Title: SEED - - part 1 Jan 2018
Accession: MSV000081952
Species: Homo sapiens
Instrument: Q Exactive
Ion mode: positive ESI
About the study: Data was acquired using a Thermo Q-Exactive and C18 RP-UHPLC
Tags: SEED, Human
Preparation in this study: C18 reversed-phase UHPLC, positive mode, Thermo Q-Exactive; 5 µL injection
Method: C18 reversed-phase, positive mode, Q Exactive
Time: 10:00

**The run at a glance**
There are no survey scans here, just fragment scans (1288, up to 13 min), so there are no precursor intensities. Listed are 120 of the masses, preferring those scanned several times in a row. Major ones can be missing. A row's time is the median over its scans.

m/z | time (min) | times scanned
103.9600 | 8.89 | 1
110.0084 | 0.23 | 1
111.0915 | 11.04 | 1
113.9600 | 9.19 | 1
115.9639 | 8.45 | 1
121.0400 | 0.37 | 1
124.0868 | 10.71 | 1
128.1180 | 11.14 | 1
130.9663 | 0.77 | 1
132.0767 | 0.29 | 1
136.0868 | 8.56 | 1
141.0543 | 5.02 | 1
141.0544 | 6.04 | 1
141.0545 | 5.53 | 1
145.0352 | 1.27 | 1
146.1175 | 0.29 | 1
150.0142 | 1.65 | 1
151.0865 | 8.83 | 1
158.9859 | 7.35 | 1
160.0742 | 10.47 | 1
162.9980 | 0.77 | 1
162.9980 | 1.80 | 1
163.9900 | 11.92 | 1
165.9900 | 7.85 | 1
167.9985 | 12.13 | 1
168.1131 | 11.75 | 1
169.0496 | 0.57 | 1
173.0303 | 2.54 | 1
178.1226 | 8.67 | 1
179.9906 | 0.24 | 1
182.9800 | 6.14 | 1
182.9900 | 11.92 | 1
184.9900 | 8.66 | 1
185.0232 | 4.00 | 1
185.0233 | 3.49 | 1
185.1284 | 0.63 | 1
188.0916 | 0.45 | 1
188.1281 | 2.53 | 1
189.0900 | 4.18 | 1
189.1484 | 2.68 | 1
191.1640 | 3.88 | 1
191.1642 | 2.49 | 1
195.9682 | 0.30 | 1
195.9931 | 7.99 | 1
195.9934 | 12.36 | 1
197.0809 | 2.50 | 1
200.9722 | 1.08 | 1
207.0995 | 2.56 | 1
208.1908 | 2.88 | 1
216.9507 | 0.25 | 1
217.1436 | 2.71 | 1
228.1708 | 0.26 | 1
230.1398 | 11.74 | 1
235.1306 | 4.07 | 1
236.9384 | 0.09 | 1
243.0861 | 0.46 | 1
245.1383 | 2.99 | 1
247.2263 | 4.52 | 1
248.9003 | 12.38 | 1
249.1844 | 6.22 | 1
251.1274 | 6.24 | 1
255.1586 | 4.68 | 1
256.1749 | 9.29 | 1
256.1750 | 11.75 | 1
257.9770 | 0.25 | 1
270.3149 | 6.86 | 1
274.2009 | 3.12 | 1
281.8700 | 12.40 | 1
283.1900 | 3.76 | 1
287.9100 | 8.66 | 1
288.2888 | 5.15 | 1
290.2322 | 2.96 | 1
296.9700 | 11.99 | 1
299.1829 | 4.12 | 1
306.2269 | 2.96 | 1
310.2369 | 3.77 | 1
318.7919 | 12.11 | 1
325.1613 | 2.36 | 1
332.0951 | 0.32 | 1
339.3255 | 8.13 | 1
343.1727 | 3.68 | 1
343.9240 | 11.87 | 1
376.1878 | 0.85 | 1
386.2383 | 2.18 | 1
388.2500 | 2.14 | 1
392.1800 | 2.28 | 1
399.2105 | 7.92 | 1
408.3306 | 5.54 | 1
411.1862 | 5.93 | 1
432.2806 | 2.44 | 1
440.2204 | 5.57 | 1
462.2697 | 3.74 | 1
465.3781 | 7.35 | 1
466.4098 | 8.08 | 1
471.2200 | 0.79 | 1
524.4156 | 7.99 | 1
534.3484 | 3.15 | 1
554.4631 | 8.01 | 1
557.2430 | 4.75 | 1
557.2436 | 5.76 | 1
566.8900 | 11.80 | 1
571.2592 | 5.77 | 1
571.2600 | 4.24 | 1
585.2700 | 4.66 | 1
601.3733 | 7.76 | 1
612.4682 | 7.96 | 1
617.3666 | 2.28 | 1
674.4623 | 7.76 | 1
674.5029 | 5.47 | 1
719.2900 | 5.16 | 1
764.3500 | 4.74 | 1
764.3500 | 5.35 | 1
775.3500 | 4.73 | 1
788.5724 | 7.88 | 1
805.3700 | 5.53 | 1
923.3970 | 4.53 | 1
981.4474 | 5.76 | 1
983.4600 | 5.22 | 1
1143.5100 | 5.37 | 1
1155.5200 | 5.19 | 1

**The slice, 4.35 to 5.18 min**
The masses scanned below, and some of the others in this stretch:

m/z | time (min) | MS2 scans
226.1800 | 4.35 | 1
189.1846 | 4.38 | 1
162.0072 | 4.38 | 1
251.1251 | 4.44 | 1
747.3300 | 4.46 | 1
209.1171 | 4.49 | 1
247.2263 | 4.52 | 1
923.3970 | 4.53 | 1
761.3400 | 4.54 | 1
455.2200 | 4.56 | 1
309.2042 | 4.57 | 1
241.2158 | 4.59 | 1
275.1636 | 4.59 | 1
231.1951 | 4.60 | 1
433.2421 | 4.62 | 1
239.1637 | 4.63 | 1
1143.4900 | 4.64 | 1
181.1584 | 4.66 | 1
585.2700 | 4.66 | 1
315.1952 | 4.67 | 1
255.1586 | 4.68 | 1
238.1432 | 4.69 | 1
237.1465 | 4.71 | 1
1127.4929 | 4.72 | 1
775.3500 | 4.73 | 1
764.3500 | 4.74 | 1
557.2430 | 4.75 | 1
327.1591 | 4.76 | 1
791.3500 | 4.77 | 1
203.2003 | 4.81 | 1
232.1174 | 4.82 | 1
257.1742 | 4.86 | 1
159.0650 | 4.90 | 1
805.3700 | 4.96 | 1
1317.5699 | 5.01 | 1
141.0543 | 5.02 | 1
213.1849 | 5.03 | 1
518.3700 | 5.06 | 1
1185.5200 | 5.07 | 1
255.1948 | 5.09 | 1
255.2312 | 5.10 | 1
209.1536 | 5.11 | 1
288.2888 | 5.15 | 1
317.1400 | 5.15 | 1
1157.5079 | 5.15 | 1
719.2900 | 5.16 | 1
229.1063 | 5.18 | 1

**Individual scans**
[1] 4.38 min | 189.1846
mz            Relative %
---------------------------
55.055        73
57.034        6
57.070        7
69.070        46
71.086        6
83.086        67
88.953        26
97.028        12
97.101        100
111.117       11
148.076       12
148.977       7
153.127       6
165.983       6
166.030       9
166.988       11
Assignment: Likely formula C11H24O2 ([M+H]+, ion C11H25O2+). Confidence 0.97. Class: Fatty Acyls.
Annotated peaks:
  m/z 111.117 C8H15+
  m/z 97.101 C7H13+
  m/z 83.086 C6H11+
  m/z 71.086 C5H11+
  m/z 69.070 C5H9+
  m/z 57.070 C4H9+
  m/z 57.034 C3H5O+
  m/z 55.055 C4H7+

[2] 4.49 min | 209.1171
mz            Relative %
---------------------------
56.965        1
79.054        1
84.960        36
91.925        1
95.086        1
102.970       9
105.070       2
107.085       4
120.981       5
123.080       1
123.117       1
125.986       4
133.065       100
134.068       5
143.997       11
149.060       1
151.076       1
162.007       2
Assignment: The ion is C12H17O3+. Confidence 0.98.
Annotated peaks:
  m/z 133.065 C9H9O+ (C3H8O2 lost)
  m/z 107.085 C8H11+

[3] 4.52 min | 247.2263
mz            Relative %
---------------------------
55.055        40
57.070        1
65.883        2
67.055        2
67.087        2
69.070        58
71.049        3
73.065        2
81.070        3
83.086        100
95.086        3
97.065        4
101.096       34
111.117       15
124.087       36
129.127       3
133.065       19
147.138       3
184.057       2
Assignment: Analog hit: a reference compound | CC(C)(CO)CCCCOCCCCC(C)(C)CO | [M+H]+ | delta -28.0313 | -C2H4. Formula C14H30O3, [M+H]+. The link is tentative.
Annotated peaks:
  m/z 147.138 C8H19O2+
  m/z 129.127 C8H17O+
  m/z 111.117 C8H15+
  m/z 101.096 C6H13O+
  m/z 83.086 C6H11+
  m/z 73.065 C4H9O+
  m/z 69.070 C5H9+
  m/z 67.055 C5H7+
  m/z 57.070 C4H9+
  m/z 55.055 C4H7+

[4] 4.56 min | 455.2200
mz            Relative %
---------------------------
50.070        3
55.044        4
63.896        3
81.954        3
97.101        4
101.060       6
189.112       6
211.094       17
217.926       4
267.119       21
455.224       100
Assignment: By mass alone: 101.060 C5H9O2+, 97.101 C7H13+.

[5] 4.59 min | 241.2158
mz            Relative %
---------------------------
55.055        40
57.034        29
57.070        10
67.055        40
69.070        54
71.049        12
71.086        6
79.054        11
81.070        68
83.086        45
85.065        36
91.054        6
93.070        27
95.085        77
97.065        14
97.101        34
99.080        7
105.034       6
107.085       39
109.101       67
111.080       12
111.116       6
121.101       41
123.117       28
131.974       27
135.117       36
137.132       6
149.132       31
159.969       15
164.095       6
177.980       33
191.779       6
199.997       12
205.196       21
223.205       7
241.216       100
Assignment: The ion is C15H29O2+. Confidence 0.99.
Annotated peaks:
  m/z 241.216 C15H29O2+ precursor
  m/z 223.205 C15H27O+ (H2O lost)
  m/z 205.196 C15H25+ (2 H2O lost)
  m/z 137.132 C10H17+
  m/z 123.117 C9H15+
  m/z 121.101 C9H13+
  m/z 111.116 C8H15+
  m/z 111.080 C7H11O+
  m/z 109.101 C8H13+
  m/z 107.085 C8H11+
  m/z 99.080 C6H11O+
  m/z 97.101 C7H13+
  m/z 97.065 C6H9O+
  m/z 95.085 C7H11+
  m/z 93.070 C7H9+
  m/z 91.054 C7H7+
  m/z 85.065 C5H9O+
  m/z 83.086 C6H11+
  m/z 81.070 C6H9+
  m/z 79.054 C6H7+
  m/z 71.086 C5H11+
  m/z 71.049 C4H7O+
  m/z 69.070 C5H9+
  m/z 67.055 C5H7+
  m/z 57.070 C4H9+
  m/z 57.034 C3H5O+
  m/z 55.055 C4H7+

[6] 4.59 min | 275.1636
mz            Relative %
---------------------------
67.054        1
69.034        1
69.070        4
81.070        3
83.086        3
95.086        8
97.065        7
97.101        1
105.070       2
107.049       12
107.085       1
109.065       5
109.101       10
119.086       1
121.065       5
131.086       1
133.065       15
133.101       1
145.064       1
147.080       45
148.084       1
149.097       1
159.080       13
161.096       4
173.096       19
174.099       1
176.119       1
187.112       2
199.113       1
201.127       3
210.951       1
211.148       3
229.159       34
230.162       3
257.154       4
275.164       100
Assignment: [M+H]+ of C17H22O3; best candidate, uncertain: Podocarpic acid, CC1(C(=O)O)CCCC2(C)c3cc(O)ccc3CCC12. Confidence 0.63. Class: Prenol lipids.
Annotated peaks:
  m/z 275.164 C17H23O3+ precursor
  m/z 257.154 C17H21O2+ (H2O lost)
  m/z 229.159 C16H21O+ (CH2O2 lost)
  m/z 211.148 C16H19+ (CH2O2 + H2O lost)
  m/z 201.127 C14H17O+ (C3H6O2 lost)
  m/z 173.096 C12H13O+
  m/z 161.096 C11H13O+
  m/z 159.080 C11H11O+
  m/z 147.080 C10H11O+
  m/z 133.065 C9H9O+
  m/z 121.065 C8H9O+
  m/z 109.101 C8H13+
  m/z 109.065 C7H9O+
  m/z 107.049 C7H7O+
  m/z 97.065 C6H9O+
  m/z 95.086 C7H11+
  m/z 83.086 C6H11+
  m/z 81.070 C6H9+
  m/z 69.070 C5H9+
Structure candidates for C17H22O3 [M+H]+, most likely first:
  Podocarpic acid, CC1(C(=O)O)CCCC2(C)c3cc(O)ccc3CCC12 (0.63)
  13-Hydroxy-8,11,13-podocarpatrien-18-oic acid, CC1(C(=O)O)CCCC2(C)c3ccc(O)cc3CCC12 (0.09)
  CC12CCC(=O)C=C1CCC1C2=CCCC1(C)C(=O)O (0.07)
  other (0.21)

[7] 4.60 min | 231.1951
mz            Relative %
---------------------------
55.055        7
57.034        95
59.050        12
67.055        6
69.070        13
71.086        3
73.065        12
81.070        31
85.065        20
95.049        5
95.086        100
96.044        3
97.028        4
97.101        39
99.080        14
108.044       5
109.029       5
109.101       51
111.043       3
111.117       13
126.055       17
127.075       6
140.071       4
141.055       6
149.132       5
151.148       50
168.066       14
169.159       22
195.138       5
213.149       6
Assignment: Likely formula C13H26O3 ([M+H]+, ion C13H27O3+). Confidence 0.78.
Annotated peaks:
  m/z 169.159 C11H21O+ (C2H6O2 lost)
  m/z 151.148 C11H19+
  m/z 149.132 C11H17+
  m/z 127.075 C7H11O2+
  m/z 111.117 C8H15+
  m/z 109.101 C8H13+
  m/z 99.080 C6H11O+
  m/z 97.101 C7H13+
  m/z 95.086 C7H11+
  m/z 95.049 C6H7O+
  m/z 85.065 C5H9O+
  m/z 81.070 C6H9+
  m/z 73.065 C4H9O+
  m/z 69.070 C5H9+
  m/z 67.055 C5H7+
  m/z 59.050 C3H7O+
  m/z 57.034 C3H5O+
  m/z 55.055 C4H7+

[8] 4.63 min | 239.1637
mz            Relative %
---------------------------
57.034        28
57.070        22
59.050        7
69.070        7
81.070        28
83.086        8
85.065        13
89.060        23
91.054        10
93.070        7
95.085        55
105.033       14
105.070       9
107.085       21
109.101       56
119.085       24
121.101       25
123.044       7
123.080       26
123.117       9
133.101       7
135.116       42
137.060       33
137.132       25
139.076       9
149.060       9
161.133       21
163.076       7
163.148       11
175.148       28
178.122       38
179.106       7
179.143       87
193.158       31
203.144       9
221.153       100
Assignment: Likely formula C14H22O3 ([M+H]+, ion C14H23O3+). Confidence 0.96.
Annotated peaks:
  m/z 221.153 C14H21O2+ (H2O lost)
  m/z 203.144 C14H19O+ (2 H2O lost)
  m/z 193.158 C13H21O+ (CH2O2 lost)
  m/z 179.143 C12H19O+ (C2H4O2 lost)
  m/z 179.106 C11H15O2+ (C3H8O lost)
  m/z 175.148 C13H19+ (CH2O2 + H2O lost)
  m/z 163.148 C12H19+ (C2H4O3 lost)
  m/z 161.133 C12H17+ (C2H6O3 lost)
  m/z 139.076 C8H11O2+
  m/z 137.132 C10H17+
  m/z 137.060 C8H9O2+
  m/z 135.116 C10H15+
  m/z 133.101 C10H13+
  m/z 123.117 C9H15+
  m/z 123.080 C8H11O+
  m/z 123.044 C7H7O2+
  m/z 121.101 C9H13+
  m/z 119.085 C9H11+
  m/z 109.101 C8H13+
  m/z 107.085 C8H11+
  m/z 105.070 C8H9+
  m/z 105.033 C7H5O+
  m/z 95.085 C7H11+
  m/z 93.070 C7H9+
  m/z 91.054 C7H7+
  m/z 85.065 C5H9O+
  m/z 83.086 C6H11+
  m/z 81.070 C6H9+
  m/z 69.070 C5H9+
  m/z 59.050 C3H7O+
  m/z 57.070 C4H9+
  m/z 57.034 C3H5O+
Structure candidates for C14H22O3 [M+H]+, most likely first:
  geranyl acetoacetate, CC(=O)CC(=O)OCC=C(C)CCC=C(C)C (0.14)
  other (0.86)

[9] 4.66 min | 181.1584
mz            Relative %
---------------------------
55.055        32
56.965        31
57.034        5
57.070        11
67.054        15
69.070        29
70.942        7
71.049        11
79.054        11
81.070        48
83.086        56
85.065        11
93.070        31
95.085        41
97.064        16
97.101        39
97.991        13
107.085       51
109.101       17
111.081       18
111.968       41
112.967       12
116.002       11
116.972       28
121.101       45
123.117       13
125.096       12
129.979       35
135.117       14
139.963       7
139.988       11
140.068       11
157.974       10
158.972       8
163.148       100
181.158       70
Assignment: The ion is C12H21O+. Confidence 1.00.
Annotated peaks:
  m/z 181.158 C12H21O+ precursor
  m/z 163.148 C12H19+ (H2O lost)
  m/z 135.117 C10H15+ (C2H6O lost)
  m/z 125.096 C8H13O+ (C4H8 lost)
  m/z 123.117 C9H15+ (C3H6O lost)
  m/z 121.101 C9H13+ (C3H8O lost)
  m/z 111.081 C7H11O+ (C5H10 lost)
  m/z 109.101 C8H13+ (C4H8O lost)
  m/z 107.085 C8H11+ (C4H10O lost)
  m/z 97.101 C7H13+ (C5H8O lost)
  m/z 97.064 C6H9O+ (C6H12 lost)
  m/z 95.085 C7H11+ (C5H10O lost)
  m/z 93.070 C7H9+ (C5H12O lost)
  m/z 85.065 C5H9O+ (C7H12 lost)
  m/z 83.086 C6H11+ (C6H10O lost)
  m/z 81.070 C6H9+
  m/z 79.054 C6H7+
  m/z 71.049 C4H7O+
  m/z 69.070 C5H9+
  m/z 67.054 C5H7+
  m/z 57.070 C4H9+
  m/z 57.034 C3H5O+
  m/z 55.055 C4H7+

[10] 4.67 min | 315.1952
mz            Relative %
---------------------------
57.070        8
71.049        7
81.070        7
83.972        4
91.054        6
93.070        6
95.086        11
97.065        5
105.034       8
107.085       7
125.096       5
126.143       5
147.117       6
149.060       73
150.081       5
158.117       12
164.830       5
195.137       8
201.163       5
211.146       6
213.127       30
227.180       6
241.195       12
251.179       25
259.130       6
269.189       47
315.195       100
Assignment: The ion is C20H27O3+. Confidence 1.00.
Annotated peaks:
  m/z 315.195 C20H27O3+ precursor
  m/z 269.189 C19H25O+ (CH2O2 lost)
  m/z 251.179 C19H23+ (CH2O2 + H2O lost)
  m/z 241.195 C18H25+ (C2H2O3 lost)
  m/z 227.180 C17H23+ (C3H4O3 lost)
  m/z 213.127 C15H17O+
  m/z 201.163 C15H21+
  m/z 195.137 C12H19O2+
  m/z 149.060 C9H9O2+
  m/z 147.117 C11H15+
  m/z 125.096 C8H13O+
  m/z 107.085 C8H11+
  m/z 105.034 C7H5O+
  m/z 97.065 C6H9O+
  m/z 95.086 C7H11+
  m/z 93.070 C7H9+
  m/z 91.054 C7H7+
  m/z 81.070 C6H9+
  m/z 71.049 C4H7O+
  m/z 57.070 C4H9+

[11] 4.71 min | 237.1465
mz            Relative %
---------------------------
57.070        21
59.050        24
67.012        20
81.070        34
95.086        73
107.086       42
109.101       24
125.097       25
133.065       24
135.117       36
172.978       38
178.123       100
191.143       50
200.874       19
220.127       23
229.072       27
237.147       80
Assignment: By mass alone: 125.097 C8H13O+, 109.101 C8H13+, 95.086 C7H11+, 81.070 C6H9+, 59.050 C3H7O+, 57.070 C4H9+.

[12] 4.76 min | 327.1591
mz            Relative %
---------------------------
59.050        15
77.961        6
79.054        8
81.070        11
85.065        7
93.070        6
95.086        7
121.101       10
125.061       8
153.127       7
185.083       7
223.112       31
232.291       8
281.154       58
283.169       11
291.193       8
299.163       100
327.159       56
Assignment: The ion is C20H23O4+. Confidence 1.00.
Annotated peaks:
  m/z 327.159 C20H23O4+ precursor
  m/z 299.163 C19H23O3+ (CO lost)
  m/z 283.169 C19H23O2+ (CO2 lost)
  m/z 281.154 C19H21O2+ (CH2O2 lost)
  m/z 223.112 C16H15O+
  m/z 153.127 C10H17O+
  m/z 121.101 C9H13+
  m/z 95.086 C7H11+
  m/z 93.070 C7H9+
  m/z 85.065 C5H9O+
  m/z 81.070 C6H9+
  m/z 79.054 C6H7+
  m/z 59.050 C3H7O+

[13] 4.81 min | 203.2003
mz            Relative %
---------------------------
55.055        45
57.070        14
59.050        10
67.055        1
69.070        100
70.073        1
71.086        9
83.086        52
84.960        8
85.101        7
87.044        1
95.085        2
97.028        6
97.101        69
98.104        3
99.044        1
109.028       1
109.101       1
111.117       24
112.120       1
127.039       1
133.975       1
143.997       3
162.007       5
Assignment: Likely formula C12H26O2 ([M+H]+, ion C12H27O2+). Confidence 0.98.
Annotated peaks:
  m/z 111.117 C8H15+
  m/z 97.101 C7H13+
  m/z 85.101 C6H13+
  m/z 83.086 C6H11+
  m/z 71.086 C5H11+
  m/z 69.070 C5H9+
  m/z 59.050 C3H7O+
  m/z 57.070 C4H9+
  m/z 55.055 C4H7+

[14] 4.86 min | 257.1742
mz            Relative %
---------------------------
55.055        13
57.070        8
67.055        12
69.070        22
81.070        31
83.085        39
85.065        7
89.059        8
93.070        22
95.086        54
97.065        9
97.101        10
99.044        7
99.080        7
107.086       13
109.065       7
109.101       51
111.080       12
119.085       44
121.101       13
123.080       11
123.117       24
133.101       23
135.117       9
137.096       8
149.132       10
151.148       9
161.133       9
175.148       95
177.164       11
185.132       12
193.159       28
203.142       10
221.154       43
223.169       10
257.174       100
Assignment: Likely the lipid FA 14:2;O2 (C14H24O4, [M+H]+). Confidence 0.71.
Annotated peaks:
  m/z 257.174 C14H25O4+ precursor
  m/z 221.154 C14H21O2+ (2 H2O lost)
  m/z 203.142 C14H19O+ (3 H2O lost)
  m/z 193.159 C13H21O+ (CH2O2 + H2O lost)
  m/z 185.132 C14H17+
  m/z 177.164 C13H21+ (CH4O4 lost)
  m/z 175.148 C13H19+
  m/z 161.133 C12H17+
  m/z 151.148 C11H19+
  m/z 149.132 C11H17+
  m/z 137.096 C9H13O+
  m/z 135.117 C10H15+
  m/z 133.101 C10H13+
  m/z 123.117 C9H15+
  m/z 123.080 C8H11O+
  m/z 121.101 C9H13+
  m/z 119.085 C9H11+
  m/z 111.080 C7H11O+
  m/z 109.101 C8H13+
  m/z 109.065 C7H9O+
  m/z 107.086 C8H11+
  m/z 99.080 C6H11O+
  m/z 99.044 C5H7O2+
  m/z 97.101 C7H13+
  m/z 97.065 C6H9O+
  m/z 95.086 C7H11+
  m/z 93.070 C7H9+
  m/z 85.065 C5H9O+
  m/z 83.085 C6H11+
  m/z 81.070 C6H9+
  m/z 69.070 C5H9+
  m/z 67.055 C5H7+
  m/z 57.070 C4H9+
  m/z 55.055 C4H7+

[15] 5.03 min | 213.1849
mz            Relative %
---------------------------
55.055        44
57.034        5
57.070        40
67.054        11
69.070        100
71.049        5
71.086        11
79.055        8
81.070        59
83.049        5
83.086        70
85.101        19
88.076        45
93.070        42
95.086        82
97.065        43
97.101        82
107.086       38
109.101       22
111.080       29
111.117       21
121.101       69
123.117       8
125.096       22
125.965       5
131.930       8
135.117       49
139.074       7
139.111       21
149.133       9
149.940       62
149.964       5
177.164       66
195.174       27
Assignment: The ion is C13H25O2+. Confidence 1.00.
Annotated peaks:
  m/z 195.174 C13H23O+ (H2O lost)
  m/z 177.164 C13H21+ (2 H2O lost)
  m/z 149.133 C11H17+
  m/z 139.111 C9H15O+ (C4H10O lost)
  m/z 135.117 C10H15+
  m/z 125.096 C8H13O+ (C5H12O lost)
  m/z 123.117 C9H15+ (C4H10O2 lost)
  m/z 111.117 C8H15+
  m/z 111.080 C7H11O+
  m/z 109.101 C8H13+
  m/z 107.086 C8H11+
  m/z 97.101 C7H13+
  m/z 97.065 C6H9O+
  m/z 95.086 C7H11+
  m/z 93.070 C7H9+
  m/z 85.101 C6H13+
  m/z 83.086 C6H11+
  m/z 83.049 C5H7O+
  m/z 81.070 C6H9+
  m/z 79.055 C6H7+
  m/z 71.086 C5H11+
  m/z 71.049 C4H7O+
  m/z 69.070 C5H9+
  m/z 67.054 C5H7+
  m/z 57.070 C4H9+
  m/z 57.034 C3H5O+
  m/z 55.055 C4H7+
Structure candidates, most likely first:
  13-Hydroxytridecanoic acid, O=C(O)CCCCCCCCCCCCO as [M+H-H2O]+ (0.04)
  delta-Tridecalactone, CCCCCCCCC1CCCC(=O)O1 as [M+H]+ (0.04)
  8-hydroxytridecanoic acid, CCCCCC(O)CCCCCCC(=O)O as [M+H-H2O]+ (0.03)
  other (0.89)

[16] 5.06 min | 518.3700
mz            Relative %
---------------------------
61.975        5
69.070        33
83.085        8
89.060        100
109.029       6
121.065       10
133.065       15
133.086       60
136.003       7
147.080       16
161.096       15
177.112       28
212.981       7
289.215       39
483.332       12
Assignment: Likely formula C27H48O8 ([M+NH4]+, ion C27H52NO8+). Confidence 0.91.
Annotated peaks:
  m/z 483.332 C27H47O7+ (H2O + NH3 lost)
  m/z 161.096 C11H13O+
  m/z 147.080 C10H11O+
  m/z 133.065 C9H9O+
  m/z 121.065 C8H9O+
  m/z 109.029 C6H5O2+
  m/z 83.085 C6H11+
  m/z 69.070 C5H9+

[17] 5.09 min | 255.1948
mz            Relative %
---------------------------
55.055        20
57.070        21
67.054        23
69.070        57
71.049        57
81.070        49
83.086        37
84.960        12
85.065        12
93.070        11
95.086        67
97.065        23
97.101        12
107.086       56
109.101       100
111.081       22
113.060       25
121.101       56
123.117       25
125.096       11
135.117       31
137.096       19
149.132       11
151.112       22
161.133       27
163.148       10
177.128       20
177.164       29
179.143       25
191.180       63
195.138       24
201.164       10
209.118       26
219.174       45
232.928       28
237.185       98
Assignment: The ion is C15H27O3+. Confidence 1.00.
Annotated peaks:
  m/z 237.185 C15H25O2+ (H2O lost)
  m/z 219.174 C15H23O+ (2 H2O lost)
  m/z 201.164 C15H21+ (3 H2O lost)
  m/z 195.138 C12H19O2+ (C3H8O lost)
  m/z 191.180 C14H23+ (CH2O2 + H2O lost)
  m/z 179.143 C12H19O+ (C3H8O2 lost)
  m/z 177.164 C13H21+ (C2H6O3 lost)
  m/z 177.128 C12H17O+
  m/z 163.148 C12H19+ (C3H8O3 lost)
  m/z 161.133 C12H17+
  m/z 151.112 C10H15O+
  m/z 149.132 C11H17+
  m/z 137.096 C9H13O+
  m/z 135.117 C10H15+
  m/z 125.096 C8H13O+
  m/z 123.117 C9H15+
  m/z 121.101 C9H13+
  m/z 113.060 C6H9O2+
  m/z 111.081 C7H11O+
  m/z 109.101 C8H13+
  m/z 107.086 C8H11+
  m/z 97.101 C7H13+
  m/z 97.065 C6H9O+
  m/z 95.086 C7H11+
  m/z 93.070 C7H9+
  m/z 85.065 C5H9O+
  m/z 83.086 C6H11+
  m/z 81.070 C6H9+
  m/z 71.049 C4H7O+
  m/z 69.070 C5H9+
  m/z 67.054 C5H7+
  m/z 57.070 C4H9+
  m/z 55.055 C4H7+

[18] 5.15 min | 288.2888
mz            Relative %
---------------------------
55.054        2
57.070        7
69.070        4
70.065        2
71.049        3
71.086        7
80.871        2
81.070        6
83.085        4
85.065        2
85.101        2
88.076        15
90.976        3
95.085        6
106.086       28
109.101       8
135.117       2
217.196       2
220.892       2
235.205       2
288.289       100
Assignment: The ion is C17H38NO2+. Confidence 0.98. Class: Fatty Acyls.
Annotated peaks:
  m/z 288.289 C17H38NO2+ precursor
  m/z 135.117 C10H15+
  m/z 109.101 C8H13+
  m/z 95.085 C7H11+
  m/z 85.101 C6H13+
  m/z 85.065 C5H9O+
  m/z 83.085 C6H11+
  m/z 81.070 C6H9+
  m/z 71.086 C5H11+
  m/z 71.049 C4H7O+
  m/z 69.070 C5H9+
  m/z 57.070 C4H9+
  m/z 55.054 C4H7+

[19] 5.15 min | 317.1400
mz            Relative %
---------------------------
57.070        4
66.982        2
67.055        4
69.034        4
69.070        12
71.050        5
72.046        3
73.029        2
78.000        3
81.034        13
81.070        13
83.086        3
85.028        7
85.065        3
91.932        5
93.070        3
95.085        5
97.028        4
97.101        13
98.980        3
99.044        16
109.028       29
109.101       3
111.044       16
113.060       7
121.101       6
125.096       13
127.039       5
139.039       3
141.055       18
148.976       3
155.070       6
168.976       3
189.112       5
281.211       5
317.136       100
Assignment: Formula candidates: C15H25O5S+, score 0.18. By mass alone: 139.039 C7H7O3+, 121.101 C9H13+, 109.101 C8H13+, 97.101 C7H13+, 95.085 C7H11+, 93.070 C7H9+, 85.065 C5H9O+, 85.028 C4H5O2+, 83.086 C6H11+, 81.070 C6H9+, 73.029 C3H5O2+, 71.050 C4H7O+, 69.070 C5H9+, 69.034 C4H5O+, 67.055 C5H7+, 57.070 C4H9+.

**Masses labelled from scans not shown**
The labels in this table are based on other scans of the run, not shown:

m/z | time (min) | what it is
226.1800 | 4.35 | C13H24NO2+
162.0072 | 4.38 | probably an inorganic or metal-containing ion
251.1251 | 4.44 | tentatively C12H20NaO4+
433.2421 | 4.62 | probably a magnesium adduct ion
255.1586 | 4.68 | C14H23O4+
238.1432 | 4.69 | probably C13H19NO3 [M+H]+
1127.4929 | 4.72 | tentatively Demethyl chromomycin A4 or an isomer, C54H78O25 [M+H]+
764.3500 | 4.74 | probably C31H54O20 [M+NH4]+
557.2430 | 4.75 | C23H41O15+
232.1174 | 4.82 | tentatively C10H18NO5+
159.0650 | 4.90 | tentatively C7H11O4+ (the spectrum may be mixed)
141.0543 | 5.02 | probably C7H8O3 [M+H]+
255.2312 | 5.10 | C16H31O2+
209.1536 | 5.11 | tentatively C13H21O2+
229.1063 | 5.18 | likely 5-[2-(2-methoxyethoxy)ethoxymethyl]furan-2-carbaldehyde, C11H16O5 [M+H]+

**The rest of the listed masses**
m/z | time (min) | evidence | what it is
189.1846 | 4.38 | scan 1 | probably C11H24O2 [M+H]+
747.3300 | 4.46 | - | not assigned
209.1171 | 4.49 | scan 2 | C12H17O3+
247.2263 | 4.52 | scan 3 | probably C14H30O3 [M+H]+
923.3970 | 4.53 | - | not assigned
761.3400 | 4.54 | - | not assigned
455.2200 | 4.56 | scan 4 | not assigned
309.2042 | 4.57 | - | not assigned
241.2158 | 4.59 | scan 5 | C15H29O2+
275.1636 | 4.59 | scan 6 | tentatively Podocarpic acid, C17H22O3 [M+H]+
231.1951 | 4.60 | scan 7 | probably C13H26O3 [M+H]+
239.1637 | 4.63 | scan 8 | probably C14H22O3 [M+H]+
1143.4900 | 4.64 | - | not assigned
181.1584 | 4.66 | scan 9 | C12H21O+
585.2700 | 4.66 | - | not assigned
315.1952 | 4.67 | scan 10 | C20H27O3+
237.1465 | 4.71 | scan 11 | not assigned
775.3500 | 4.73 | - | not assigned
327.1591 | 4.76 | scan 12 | C20H23O4+
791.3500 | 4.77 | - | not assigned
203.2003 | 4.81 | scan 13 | probably C12H26O2 [M+H]+
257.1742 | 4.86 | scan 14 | likely FA 14:2;O2, C14H24O4 [M+H]+
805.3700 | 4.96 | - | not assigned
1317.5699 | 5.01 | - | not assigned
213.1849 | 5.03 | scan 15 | C13H25O2+
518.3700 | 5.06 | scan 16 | probably C27H48O8 [M+NH4]+
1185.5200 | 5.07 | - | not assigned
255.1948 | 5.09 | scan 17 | C15H27O3+
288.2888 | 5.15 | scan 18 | C17H38NO2+
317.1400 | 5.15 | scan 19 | not assigned
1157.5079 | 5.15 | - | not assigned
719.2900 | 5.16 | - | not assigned